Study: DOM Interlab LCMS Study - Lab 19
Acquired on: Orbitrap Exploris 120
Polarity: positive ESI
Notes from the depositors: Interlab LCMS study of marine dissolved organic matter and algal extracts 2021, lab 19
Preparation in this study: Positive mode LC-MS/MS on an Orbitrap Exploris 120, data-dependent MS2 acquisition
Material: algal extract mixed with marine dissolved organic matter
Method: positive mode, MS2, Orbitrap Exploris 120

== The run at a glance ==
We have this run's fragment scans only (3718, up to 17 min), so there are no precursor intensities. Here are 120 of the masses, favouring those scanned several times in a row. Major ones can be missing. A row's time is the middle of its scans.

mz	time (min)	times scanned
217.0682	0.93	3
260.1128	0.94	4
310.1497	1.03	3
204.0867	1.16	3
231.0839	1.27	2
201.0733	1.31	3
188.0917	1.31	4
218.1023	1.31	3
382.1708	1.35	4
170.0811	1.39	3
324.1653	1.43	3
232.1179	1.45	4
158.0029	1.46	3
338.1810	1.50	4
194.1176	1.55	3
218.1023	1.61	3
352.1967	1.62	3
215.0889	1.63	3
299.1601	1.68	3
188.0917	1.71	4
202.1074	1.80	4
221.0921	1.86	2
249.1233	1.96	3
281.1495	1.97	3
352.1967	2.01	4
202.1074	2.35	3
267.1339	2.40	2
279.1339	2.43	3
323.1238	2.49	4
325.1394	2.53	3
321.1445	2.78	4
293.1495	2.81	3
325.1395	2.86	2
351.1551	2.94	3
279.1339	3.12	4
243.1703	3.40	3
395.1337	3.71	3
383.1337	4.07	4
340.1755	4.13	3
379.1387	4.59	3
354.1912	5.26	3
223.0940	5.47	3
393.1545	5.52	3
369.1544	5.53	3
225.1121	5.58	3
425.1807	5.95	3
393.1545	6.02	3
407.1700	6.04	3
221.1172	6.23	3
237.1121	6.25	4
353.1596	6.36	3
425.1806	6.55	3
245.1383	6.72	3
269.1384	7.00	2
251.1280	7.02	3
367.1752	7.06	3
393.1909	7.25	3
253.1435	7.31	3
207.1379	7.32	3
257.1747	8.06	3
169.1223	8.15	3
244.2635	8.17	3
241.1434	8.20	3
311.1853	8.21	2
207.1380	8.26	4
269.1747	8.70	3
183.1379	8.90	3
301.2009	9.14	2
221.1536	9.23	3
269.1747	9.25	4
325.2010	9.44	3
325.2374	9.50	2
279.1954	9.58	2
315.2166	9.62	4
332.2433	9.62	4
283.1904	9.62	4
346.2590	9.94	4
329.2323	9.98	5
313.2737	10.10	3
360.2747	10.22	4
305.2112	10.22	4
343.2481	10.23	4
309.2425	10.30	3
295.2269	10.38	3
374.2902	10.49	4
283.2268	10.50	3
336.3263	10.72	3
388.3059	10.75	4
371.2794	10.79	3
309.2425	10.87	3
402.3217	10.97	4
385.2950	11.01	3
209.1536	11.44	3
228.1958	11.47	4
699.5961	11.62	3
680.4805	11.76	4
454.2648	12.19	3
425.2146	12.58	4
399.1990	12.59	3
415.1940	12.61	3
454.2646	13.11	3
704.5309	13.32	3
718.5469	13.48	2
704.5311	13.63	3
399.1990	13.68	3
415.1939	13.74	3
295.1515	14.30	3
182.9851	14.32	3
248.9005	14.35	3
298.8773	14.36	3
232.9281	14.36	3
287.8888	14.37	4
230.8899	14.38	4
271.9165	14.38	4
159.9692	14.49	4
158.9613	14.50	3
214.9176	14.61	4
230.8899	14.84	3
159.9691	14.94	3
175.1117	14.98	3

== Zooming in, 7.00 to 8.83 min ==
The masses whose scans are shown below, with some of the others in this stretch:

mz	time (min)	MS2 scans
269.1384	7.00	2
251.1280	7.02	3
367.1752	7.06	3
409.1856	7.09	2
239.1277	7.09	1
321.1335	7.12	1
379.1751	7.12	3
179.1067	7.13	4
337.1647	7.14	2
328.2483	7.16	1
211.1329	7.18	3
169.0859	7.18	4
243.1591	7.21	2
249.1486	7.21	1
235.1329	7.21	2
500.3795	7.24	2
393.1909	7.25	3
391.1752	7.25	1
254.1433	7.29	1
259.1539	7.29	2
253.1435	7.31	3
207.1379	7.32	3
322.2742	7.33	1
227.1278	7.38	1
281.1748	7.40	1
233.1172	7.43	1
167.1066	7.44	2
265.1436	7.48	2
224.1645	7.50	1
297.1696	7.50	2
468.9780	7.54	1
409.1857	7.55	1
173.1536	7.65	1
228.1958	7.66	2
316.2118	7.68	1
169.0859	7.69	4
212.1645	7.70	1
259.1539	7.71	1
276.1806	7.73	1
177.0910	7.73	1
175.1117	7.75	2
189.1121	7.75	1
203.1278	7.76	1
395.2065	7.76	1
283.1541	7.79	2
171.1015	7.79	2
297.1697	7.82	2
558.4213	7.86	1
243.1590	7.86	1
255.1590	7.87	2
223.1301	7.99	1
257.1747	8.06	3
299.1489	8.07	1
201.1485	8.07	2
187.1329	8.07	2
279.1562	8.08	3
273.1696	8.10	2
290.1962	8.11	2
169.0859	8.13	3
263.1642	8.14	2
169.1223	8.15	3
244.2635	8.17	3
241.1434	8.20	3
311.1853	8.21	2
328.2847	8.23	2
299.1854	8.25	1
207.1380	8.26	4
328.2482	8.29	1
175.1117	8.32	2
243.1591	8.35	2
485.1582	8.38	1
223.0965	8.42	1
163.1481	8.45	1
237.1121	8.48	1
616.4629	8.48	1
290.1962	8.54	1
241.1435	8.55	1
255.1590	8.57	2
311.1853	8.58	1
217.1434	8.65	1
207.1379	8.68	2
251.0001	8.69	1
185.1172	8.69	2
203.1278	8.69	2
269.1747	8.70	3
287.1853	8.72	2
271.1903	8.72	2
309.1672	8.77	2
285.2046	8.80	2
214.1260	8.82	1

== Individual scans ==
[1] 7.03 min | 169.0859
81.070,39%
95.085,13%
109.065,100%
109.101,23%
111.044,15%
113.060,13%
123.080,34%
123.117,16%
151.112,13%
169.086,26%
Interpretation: Composition C9H13O3+; not identified further. Confidence 1.00.
Fragment ions:
169.086 C9H13O3+ precursor
113.060 C6H9O2+
111.044 C6H7O2+
109.065 C7H9O+
95.085 C7H11+
81.070 C6H9+

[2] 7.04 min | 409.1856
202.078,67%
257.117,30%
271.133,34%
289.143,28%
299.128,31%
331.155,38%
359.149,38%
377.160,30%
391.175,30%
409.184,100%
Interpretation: C21H29O8+; most likely C21H28O8 as [M+H]+. No structure assigned. Confidence 0.92.
Fragment ions:
409.184 C21H29O8+ precursor
391.175 C21H27O7+
377.160 C20H25O7+
359.149 C20H23O6+
331.155 C19H23O5+
299.128 C18H19O4+
289.143 C17H21O4+
271.133 C17H19O3+
257.117 C16H17O3+

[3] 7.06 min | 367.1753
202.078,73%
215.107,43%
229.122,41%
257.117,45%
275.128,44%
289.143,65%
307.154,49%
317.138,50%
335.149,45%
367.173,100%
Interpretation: C19H27O7+; most likely C19H26O7 as [M+H]+. No structure assigned. Confidence 0.87.
Fragment ions:
367.173 C19H27O7+ precursor
335.149 C18H23O6+
317.138 C18H21O5+
307.154 C17H23O5+
289.143 C17H21O4+
275.128 C16H19O4+
257.117 C16H17O3+
229.122 C15H17O2+
215.107 C14H15O2+

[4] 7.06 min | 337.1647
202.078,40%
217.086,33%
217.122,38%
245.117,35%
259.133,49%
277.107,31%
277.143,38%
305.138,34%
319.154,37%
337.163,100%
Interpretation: C18H25O6+; most likely C18H24O6 as [M+H]+. No structure assigned. Confidence 0.86.
Fragment ions:
337.163 C18H25O6+ precursor
319.154 C18H23O5+
305.138 C17H21O5+
277.143 C16H21O4+
277.107 C15H17O5+
259.133 C16H19O3+
245.117 C15H17O3+
217.122 C14H17O2+
217.086 C13H13O3+

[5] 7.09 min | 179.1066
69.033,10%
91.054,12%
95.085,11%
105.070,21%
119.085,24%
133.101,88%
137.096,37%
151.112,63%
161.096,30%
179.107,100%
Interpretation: Composition C11H15O2+; not identified further. Confidence 1.00.
Fragment ions:
179.107 C11H15O2+ precursor
161.096 C11H13O+
151.112 C10H15O+
137.096 C9H13O+
133.101 C10H13+
119.085 C9H11+
105.070 C8H9+
95.085 C7H11+
91.054 C7H7+
69.033 C4H5O+

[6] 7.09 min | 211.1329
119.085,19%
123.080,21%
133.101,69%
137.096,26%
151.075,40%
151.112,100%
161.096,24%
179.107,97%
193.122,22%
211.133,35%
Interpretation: Composition C12H19O3+; not identified further. Confidence 1.00.
Fragment ions:
211.133 C12H19O3+ precursor
193.122 C12H17O2+
179.107 C11H15O2+
161.096 C11H13O+
151.112 C10H15O+
151.075 C9H11O2+
137.096 C9H13O+
133.101 C10H13+
119.085 C9H11+

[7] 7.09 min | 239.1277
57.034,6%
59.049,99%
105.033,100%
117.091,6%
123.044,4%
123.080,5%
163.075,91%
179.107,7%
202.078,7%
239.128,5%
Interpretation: C13H19O4+; most likely C13H18O4 as [M+H]+. No structure assigned. Confidence 0.97. Class: Benzene and substituted derivatives.
Fragment ions:
239.128 C13H19O4+ precursor
179.107 C11H15O2+
163.075 C10H11O2+
117.091 C6H13O2+
105.033 C7H5O+
59.049 C3H7O+
57.034 C3H5O+
Possible structures for C13H18O4 [M+H]+ (probability):
1-(2-hydroxypropoxy)propan-2-yl benzoate, CC(O)COCC(C)OC(=O)c1ccccc1, p=0.10
not listed, p=0.90

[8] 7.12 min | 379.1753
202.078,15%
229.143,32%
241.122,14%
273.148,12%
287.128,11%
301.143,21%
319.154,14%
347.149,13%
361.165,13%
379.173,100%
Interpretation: C20H27O7+; most likely C20H26O7 as [M+H]+. No structure assigned. Confidence 0.94.
Fragment ions:
379.173 C20H27O7+ precursor
361.165 C20H25O6+
347.149 C19H23O6+
319.154 C18H23O5+
301.143 C18H21O4+
287.128 C17H19O4+
273.148 C17H21O3+
241.122 C16H17O2+
229.143 C12H21O4+

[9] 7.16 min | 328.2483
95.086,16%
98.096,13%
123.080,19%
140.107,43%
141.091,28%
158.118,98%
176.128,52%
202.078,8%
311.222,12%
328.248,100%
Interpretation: Level 3: C18H33NO4 | [M+H]+ | C1CCCCCCC(C)OC(=O)CC(O)C(CC(C)C)NC1=O or isomer.
Fragment ions:
328.248 C18H34NO4+ precursor
176.128 C8H18NO3+
158.118 C8H16NO2+
140.107 C8H14NO+

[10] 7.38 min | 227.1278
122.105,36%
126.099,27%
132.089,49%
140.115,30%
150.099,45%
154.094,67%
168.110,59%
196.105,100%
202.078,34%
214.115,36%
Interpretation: Tentative composition C12H19O4+. Much of the strong signal is not assigned to this ion.

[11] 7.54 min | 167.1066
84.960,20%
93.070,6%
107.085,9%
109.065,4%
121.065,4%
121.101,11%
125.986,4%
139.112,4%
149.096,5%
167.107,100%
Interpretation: Composition C10H15O2+; not identified further. Confidence 1.00.
Fragment ions:
167.107 C10H15O2+ precursor
149.096 C10H13O+
139.112 C9H15O+
121.065 C8H9O+
109.065 C7H9O+
107.085 C8H11+
93.070 C7H9+

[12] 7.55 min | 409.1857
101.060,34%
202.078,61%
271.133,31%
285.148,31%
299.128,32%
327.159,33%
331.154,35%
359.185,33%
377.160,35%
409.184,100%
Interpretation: C21H29O8+; most likely C21H28O8 as [M+H]+. No structure assigned. This scan alone may not settle the call. Confidence 0.89.
Fragment ions:
409.184 C21H29O8+ precursor
377.160 C20H25O7+
331.154 C19H23O5+
327.159 C20H23O4+
299.128 C18H19O4+
285.148 C18H21O3+
271.133 C17H19O3+
101.060 C5H9O2+

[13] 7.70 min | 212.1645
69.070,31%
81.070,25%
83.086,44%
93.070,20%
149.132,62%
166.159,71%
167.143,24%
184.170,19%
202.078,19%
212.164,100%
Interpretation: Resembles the [M+H-H2O]+ spectrum of Dodecanedioic acid (O=C(O)CCCCCCCCCCC(=O)O, m/z 213.1485); the precursor differs by +HN -O. That gives C12H22NO2+. The link is tentative.
Fragment ions:
212.164 C12H22NO2+ precursor
167.143 C11H19O+
166.159 C11H20N+
149.132 C11H17+
93.070 C7H9+
83.086 C6H11+
81.070 C6H9+
69.070 C5H9+

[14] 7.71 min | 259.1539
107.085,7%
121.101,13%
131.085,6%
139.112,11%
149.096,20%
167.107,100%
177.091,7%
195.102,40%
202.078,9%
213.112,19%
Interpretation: Tentatively dimethyl 4-oxoundecanedioate, COC(=O)CCCCCCC(=O)CCC(=O)OC or a related isomer (C13H22O5, [M+H]+). Confidence 0.51.
Fragment ions:
213.112 C11H17O4+
195.102 C11H15O3+
177.091 C11H13O2+
167.107 C10H15O2+
149.096 C10H13O+
139.112 C9H15O+
131.085 C10H11+
107.085 C8H11+
Possible structures for C13H22O5 [M+H]+ (probability):
dimethyl 4-oxoundecanedioate, COC(=O)CCCCCCC(=O)CCC(=O)OC, p=0.14
not listed, p=0.86

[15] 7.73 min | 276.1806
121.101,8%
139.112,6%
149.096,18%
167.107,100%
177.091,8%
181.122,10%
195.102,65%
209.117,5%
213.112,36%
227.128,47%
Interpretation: Elutes with scan 14, and together they fit one molecule, C13H22O5, as [M+H]+ there and [M+NH4]+ here. The ion is then C13H26NO5+.
Fragment ions:
227.128 C12H19O4+
213.112 C11H17O4+
209.117 C12H17O3+
195.102 C11H15O3+
181.122 C11H17O2+
177.091 C11H13O2+
167.107 C10H15O2+
149.096 C10H13O+
139.112 C9H15O+
Possible structures for C13H22O5 [M+NH4]+ (probability):
dimethyl 4-oxoundecanedioate, COC(=O)CCCCCCC(=O)CCC(=O)OC, p=0.43
dimethyl 6-oxoundecanedioate, COC(=O)CCCCC(=O)CCCCC(=O)OC, p=0.09
dimethyl 5-oxoundecanedioate, COC(=O)CCCCCC(=O)CCCC(=O)OC, p=0.06
dimethyl 2-(4-oxobutyl)heptanedioate, COC(=O)CCCCC(CCCC=O)C(=O)OC, p=0.06
not listed, p=0.36

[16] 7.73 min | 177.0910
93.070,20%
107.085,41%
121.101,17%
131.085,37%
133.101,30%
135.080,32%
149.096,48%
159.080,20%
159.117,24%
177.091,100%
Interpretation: Composition C11H13O2+; not identified further. Confidence 1.00.
Fragment ions:
177.091 C11H13O2+ precursor
159.080 C11H11O+
149.096 C10H13O+
135.080 C9H11O+
133.101 C10H13+
131.085 C10H11+
107.085 C8H11+
93.070 C7H9+

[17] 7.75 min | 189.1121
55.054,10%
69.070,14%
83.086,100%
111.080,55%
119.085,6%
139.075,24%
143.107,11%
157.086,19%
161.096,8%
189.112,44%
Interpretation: Composition C9H17O4+; not identified further. Confidence 1.00.
Fragment ions:
189.112 C9H17O4+ precursor
157.086 C8H13O3+
143.107 C8H15O2+
139.075 C8H11O2+
111.080 C7H11O+
83.086 C6H11+
69.070 C5H9+
55.054 C4H7+

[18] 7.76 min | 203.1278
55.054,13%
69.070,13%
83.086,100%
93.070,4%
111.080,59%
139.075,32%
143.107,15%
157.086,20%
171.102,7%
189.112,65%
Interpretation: C10H19O4+; most likely C10H18O4 as [M+H]+. No structure assigned. Confidence 0.99. Class: Fatty Acyls.
Fragment ions:
189.112 C9H17O4+
171.102 C9H15O3+
157.086 C8H13O3+
143.107 C8H15O2+
139.075 C8H11O2+
111.080 C7H11O+
83.086 C6H11+
69.070 C5H9+
55.054 C4H7+
Possible structures for C10H18O4 [M+H]+ (probability):
8-ethoxy-8-oxooctanoic acid, CCOC(=O)CCCCCCC(=O)O, p=0.18
Dimethyl suberate, COC(=O)CCCCCCC(=O)OC, p=0.13
Sebacic acid, O=C(O)CCCCCCCCC(=O)O, p=0.09
COC(=O)CCCCCCCC(=O)O, p=0.08
not listed, p=0.52

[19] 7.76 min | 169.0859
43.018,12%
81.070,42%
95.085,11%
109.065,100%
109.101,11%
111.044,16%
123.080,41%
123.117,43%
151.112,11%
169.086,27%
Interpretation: C9H13O3+; most likely C9H12O3 as [M+H]+. No structure assigned. Confidence 0.76.
Fragment ions:
169.086 C9H13O3+ precursor
111.044 C6H7O2+
109.065 C7H9O+
95.085 C7H11+
81.070 C6H9+
43.018 C2H3O+

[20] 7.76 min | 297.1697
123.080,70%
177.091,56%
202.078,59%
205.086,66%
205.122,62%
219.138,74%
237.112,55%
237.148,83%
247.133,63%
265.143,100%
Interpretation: C16H25O5+; most likely C16H24O5 as [M+H]+. No structure assigned. Confidence 0.88.
Fragment ions:
265.143 C15H21O4+
247.133 C15H19O3+
237.148 C14H21O3+
237.112 C13H17O4+
219.138 C14H19O2+
205.122 C13H17O2+
177.091 C11H13O2+

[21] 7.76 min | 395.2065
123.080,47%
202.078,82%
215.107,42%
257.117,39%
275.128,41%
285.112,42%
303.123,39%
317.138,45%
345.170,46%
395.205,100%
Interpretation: C21H31O7+; most likely C21H30O7 as [M+H]+. No structure assigned. Confidence 0.84.
Fragment ions:
395.205 C21H31O7+ precursor
345.170 C20H25O5+
317.138 C18H21O5+
275.128 C16H19O4+
215.107 C14H15O2+

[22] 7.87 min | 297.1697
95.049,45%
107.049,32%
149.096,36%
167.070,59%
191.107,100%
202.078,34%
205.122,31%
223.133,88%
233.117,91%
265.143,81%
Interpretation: C16H25O5+; most likely C16H24O5 as [M+H]+. No structure assigned. Confidence 0.89.
Fragment ions:
265.143 C15H21O4+
233.117 C14H17O3+
223.133 C13H19O3+
205.122 C13H17O2+
191.107 C12H15O2+
167.070 C9H11O3+
149.096 C10H13O+
107.049 C7H7O+
95.049 C6H7O+

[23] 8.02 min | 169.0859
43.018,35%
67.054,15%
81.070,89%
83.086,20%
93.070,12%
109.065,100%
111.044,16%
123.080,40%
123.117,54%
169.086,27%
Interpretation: C9H13O3+; most likely C9H12O3 as [M+H]+. No structure assigned. Confidence 0.75.
Fragment ions:
169.086 C9H13O3+ precursor
111.044 C6H7O2+
109.065 C7H9O+
93.070 C7H9+
83.086 C6H11+
81.070 C6H9+
67.054 C5H7+
43.018 C2H3O+

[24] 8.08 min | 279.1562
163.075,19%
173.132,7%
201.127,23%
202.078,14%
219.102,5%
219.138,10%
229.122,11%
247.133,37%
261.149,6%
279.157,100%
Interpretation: Composition C14H24NaO4+; not identified further. This ion alone may not settle the call.

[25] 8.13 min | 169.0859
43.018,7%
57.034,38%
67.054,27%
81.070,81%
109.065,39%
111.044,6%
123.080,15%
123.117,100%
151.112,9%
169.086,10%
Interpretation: C9H13O3+; most likely C9H12O3 as [M+H]+. No structure assigned. Confidence 0.74.
Fragment ions:
169.086 C9H13O3+ precursor
111.044 C6H7O2+
109.065 C7H9O+
81.070 C6H9+
67.054 C5H7+
57.034 C3H5O+
43.018 C2H3O+

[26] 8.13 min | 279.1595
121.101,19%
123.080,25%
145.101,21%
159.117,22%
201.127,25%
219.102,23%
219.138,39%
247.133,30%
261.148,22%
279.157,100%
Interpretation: Tentative composition C16H23O4+. This scan alone may not settle the call. Confidence 0.73.
Fragment ions:
279.157 C16H23O4+ precursor
261.148 C16H21O3+
247.133 C15H19O3+
219.138 C14H19O2+
219.102 C13H15O3+
201.127 C14H17O+
159.117 C12H15+
145.101 C11H13+

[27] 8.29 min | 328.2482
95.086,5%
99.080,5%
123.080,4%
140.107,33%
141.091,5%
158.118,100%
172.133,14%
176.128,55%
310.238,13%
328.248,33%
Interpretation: C18H33NO4, [M+H]+: CC(C)CC1NC(=O)CCCCCCCC(C)OC(=O)CC1O or an isomer (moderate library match).
Fragment ions:
328.248 C18H34NO4+ precursor
310.238 C18H32NO3+
176.128 C8H18NO3+
158.118 C8H16NO2+
140.107 C8H14NO+

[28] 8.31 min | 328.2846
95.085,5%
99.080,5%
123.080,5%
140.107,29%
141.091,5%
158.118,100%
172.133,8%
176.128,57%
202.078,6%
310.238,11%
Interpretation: C19H38NO3+; most likely C19H37NO3 as [M+H]+. No structure assigned. Confidence 0.83.
Fragment ions:
176.128 C8H18NO3+
172.133 C9H18NO2+
158.118 C8H16NO2+
141.091 C8H13O2+
140.107 C8H14NO+
99.080 C6H11O+
95.085 C7H11+

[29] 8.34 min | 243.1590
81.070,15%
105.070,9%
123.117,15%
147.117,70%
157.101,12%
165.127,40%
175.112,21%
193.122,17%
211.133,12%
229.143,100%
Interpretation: Tentatively the lipid FA 12:2;O2 methyl ester (C13H22O4, [M+H]+). Confidence 0.55.
Fragment ions:
229.143 C12H21O4+
211.133 C12H19O3+
193.122 C12H17O2+
175.112 C12H15O+
165.127 C11H17O+
157.101 C12H13+
147.117 C11H15+
123.117 C9H15+
105.070 C8H9+
81.070 C6H9+

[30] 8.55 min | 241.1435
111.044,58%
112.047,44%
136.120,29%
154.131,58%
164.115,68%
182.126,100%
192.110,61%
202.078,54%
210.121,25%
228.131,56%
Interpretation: Composition C13H21O4+; not identified further. This scan alone may not settle the call. Much of the strong signal is not assigned to this ion.

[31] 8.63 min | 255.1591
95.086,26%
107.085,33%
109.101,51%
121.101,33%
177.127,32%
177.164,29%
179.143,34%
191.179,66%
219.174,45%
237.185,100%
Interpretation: C14H23O4+; most likely C14H22O4 as [M+H]+. No structure assigned. Confidence 0.72.
Fragment ions:
179.143 C12H19O+
177.164 C13H21+
177.127 C12H17O+
109.101 C8H13+
107.085 C8H11+
95.086 C7H11+

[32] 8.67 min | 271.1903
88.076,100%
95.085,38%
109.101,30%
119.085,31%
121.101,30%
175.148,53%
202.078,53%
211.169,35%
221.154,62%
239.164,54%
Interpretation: C15H27O4+; most likely C15H26O4 as [M+H]+. No structure assigned. Confidence 0.86.
Fragment ions:
239.164 C14H23O3+
221.154 C14H21O2+
211.169 C13H23O2+
175.148 C13H19+
119.085 C9H11+
109.101 C8H13+
95.085 C7H11+

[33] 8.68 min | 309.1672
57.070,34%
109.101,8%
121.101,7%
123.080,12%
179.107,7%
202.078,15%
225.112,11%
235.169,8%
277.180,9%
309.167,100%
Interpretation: C15H26NaO5+; most likely C15H26O5 as [M+Na]+. No structure assigned. This ion alone may not settle the call. Confidence 0.87.
Fragment ions:
309.167 C15H26NaO5+ precursor
235.169 C15H23O2+
225.112 C12H17O4+
179.107 C11H15O2+
109.101 C8H13+
57.070 C4H9+

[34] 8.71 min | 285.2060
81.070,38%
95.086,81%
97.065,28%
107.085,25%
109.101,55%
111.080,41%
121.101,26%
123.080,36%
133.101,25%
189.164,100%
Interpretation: C16H29O4+; most likely C16H28O4 as [M+H]+. No structure assigned. Confidence 0.84.
Fragment ions:
189.164 C14H21+
133.101 C10H13+
111.080 C7H11O+
109.101 C8H13+
107.085 C8H11+
97.065 C6H9O+
95.086 C7H11+
81.070 C6H9+

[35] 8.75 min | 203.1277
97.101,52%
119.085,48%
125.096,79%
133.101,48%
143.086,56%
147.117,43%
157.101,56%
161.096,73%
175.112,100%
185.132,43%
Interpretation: C10H19O4+; most likely C10H18O4 as [M+H]+. No structure assigned.

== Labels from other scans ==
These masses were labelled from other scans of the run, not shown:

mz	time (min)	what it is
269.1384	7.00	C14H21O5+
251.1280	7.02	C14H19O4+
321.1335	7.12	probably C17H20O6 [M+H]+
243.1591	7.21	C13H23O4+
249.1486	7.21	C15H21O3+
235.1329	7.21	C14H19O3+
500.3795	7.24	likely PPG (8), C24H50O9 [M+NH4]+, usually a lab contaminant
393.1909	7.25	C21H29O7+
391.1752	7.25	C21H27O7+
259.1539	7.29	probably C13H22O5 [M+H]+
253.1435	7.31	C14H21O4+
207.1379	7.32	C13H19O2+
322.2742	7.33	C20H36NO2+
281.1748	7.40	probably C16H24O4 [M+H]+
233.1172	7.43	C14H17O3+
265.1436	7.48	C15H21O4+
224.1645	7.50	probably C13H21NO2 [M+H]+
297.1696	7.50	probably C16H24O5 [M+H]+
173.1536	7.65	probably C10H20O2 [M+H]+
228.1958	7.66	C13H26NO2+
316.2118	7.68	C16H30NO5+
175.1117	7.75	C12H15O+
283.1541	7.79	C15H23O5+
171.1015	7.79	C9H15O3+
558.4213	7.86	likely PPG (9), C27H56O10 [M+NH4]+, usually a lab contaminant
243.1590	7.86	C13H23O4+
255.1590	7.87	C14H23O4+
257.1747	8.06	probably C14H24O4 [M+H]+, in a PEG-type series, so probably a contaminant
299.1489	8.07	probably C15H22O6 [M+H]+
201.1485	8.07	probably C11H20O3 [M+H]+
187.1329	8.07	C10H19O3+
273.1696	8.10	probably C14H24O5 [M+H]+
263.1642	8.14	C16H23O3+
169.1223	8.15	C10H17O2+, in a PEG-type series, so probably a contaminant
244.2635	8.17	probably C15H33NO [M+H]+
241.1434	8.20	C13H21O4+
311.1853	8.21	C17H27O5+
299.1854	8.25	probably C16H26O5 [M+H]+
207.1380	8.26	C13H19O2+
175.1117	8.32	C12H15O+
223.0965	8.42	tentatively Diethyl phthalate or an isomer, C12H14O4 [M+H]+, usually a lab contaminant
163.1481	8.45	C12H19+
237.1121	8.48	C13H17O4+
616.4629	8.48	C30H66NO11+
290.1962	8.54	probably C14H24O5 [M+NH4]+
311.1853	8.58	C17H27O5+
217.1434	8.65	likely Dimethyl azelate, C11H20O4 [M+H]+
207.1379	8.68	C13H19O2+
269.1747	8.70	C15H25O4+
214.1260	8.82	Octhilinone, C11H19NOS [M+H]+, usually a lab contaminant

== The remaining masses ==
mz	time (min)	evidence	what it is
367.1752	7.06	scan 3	probably C19H26O7 [M+H]+
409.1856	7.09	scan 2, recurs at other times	probably C21H28O8 [M+H]+ (perhaps background, or a peak's tail)
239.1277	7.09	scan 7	probably C13H18O4 [M+H]+
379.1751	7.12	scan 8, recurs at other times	probably C20H26O7 [M+H]+ (perhaps background, or a peak's tail)
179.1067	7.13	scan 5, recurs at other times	C11H15O2+ (perhaps background, or a peak's tail)
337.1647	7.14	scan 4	probably C18H24O6 [M+H]+
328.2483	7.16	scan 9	tentatively CC(C)CC1NC(=O)CCCCCCCC(C)OC(=O)CC1O or an isomer, C18H33NO4 [M+H]+
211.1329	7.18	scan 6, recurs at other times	C12H19O3+ (perhaps background, or a peak's tail)
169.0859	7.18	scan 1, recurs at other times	C9H13O3+ (perhaps background, or a peak's tail)
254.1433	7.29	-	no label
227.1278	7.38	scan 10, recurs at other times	tentatively C12H19O4+ (the spectrum may be mixed) (perhaps background, or a peak's tail)
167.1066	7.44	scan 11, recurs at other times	C10H15O2+ (perhaps background, or a peak's tail)
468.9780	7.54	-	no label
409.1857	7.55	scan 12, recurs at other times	probably C21H28O8 [M+H]+ (perhaps background, or a peak's tail)
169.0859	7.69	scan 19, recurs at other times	probably C9H12O3 [M+H]+ (perhaps background, or a peak's tail)
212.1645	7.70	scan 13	C12H22NO2+
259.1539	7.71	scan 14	tentatively dimethyl 4-oxoundecanedioate or an isomer, C13H22O5 [M+H]+
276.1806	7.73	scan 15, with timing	probably [M+NH4]+ of the molecule that gives 259.1539 (tentatively dimethyl 4-oxoundecanedioate or an isomer)
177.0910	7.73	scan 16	C11H13O2+
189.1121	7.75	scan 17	C9H17O4+
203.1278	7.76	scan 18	probably C10H18O4 [M+H]+
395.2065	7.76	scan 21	probably C21H30O7 [M+H]+
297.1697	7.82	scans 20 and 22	probably C16H24O5 [M+H]+
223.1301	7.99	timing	probably [M+Na]+ of the molecule that gives 201.1485 (C11H20O3)
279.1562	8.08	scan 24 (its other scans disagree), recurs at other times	probably C14H24NaO4+ (perhaps background, or a peak's tail)
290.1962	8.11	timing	probably [M+NH4]+ of the molecule that gives 273.1696 (C14H24O5)
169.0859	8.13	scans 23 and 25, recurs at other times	probably C9H12O3 [M+H]+ (perhaps background, or a peak's tail)
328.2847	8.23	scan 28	probably C19H37NO3 [M+H]+
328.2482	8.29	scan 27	tentatively CC(C)CC1NC(=O)CCCCCCCC(C)OC(=O)CC1O or an isomer, C18H33NO4 [M+H]+
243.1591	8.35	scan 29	tentatively FA 12:2;O2 methyl ester, C13H22O4 [M+H]+
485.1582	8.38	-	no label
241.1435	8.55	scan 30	probably C13H21O4+ (the spectrum may be mixed)
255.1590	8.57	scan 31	probably C14H22O4 [M+H]+
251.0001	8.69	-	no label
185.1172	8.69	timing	probably [M+H-H2O]+ of the molecule that gives 203.1278 (C10H18O4)
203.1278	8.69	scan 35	probably C10H18O4 [M+H]+
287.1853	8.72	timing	probably [M+H]+ of the molecule that gives 309.1672 (C15H26O5)
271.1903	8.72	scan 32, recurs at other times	probably C15H26O4 [M+H]+ (perhaps background, or a peak's tail)
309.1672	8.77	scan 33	probably C15H26O5 [M+Na]+
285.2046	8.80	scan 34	probably C16H28O4 [M+H]+

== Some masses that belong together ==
- At 7.71 min, 2 masses probably come from one molecule, tentatively dimethyl 4-oxoundecanedioate or an isomer (C13H22O5): 259.1539 [M+H]+ and 276.1806 [M+NH4]+.
- At 8.07 min, 2 masses probably come from one molecule, C11H20O3: 201.1485 [M+H]+ and 223.1301 [M+Na]+.
- At 8.10 min, 2 masses probably come from one molecule, C14H24O5: 273.1696 [M+H]+ and 290.1962 [M+NH4]+.
- At 8.69 min, 2 masses probably come from one molecule, C10H18O4: 203.1278 [M+H]+ and 185.1172 [M+H-H2O]+.
- At 8.77 min, 2 masses probably come from one molecule, C15H26O5: 309.1672 [M+Na]+ and 287.1853 [M+H]+.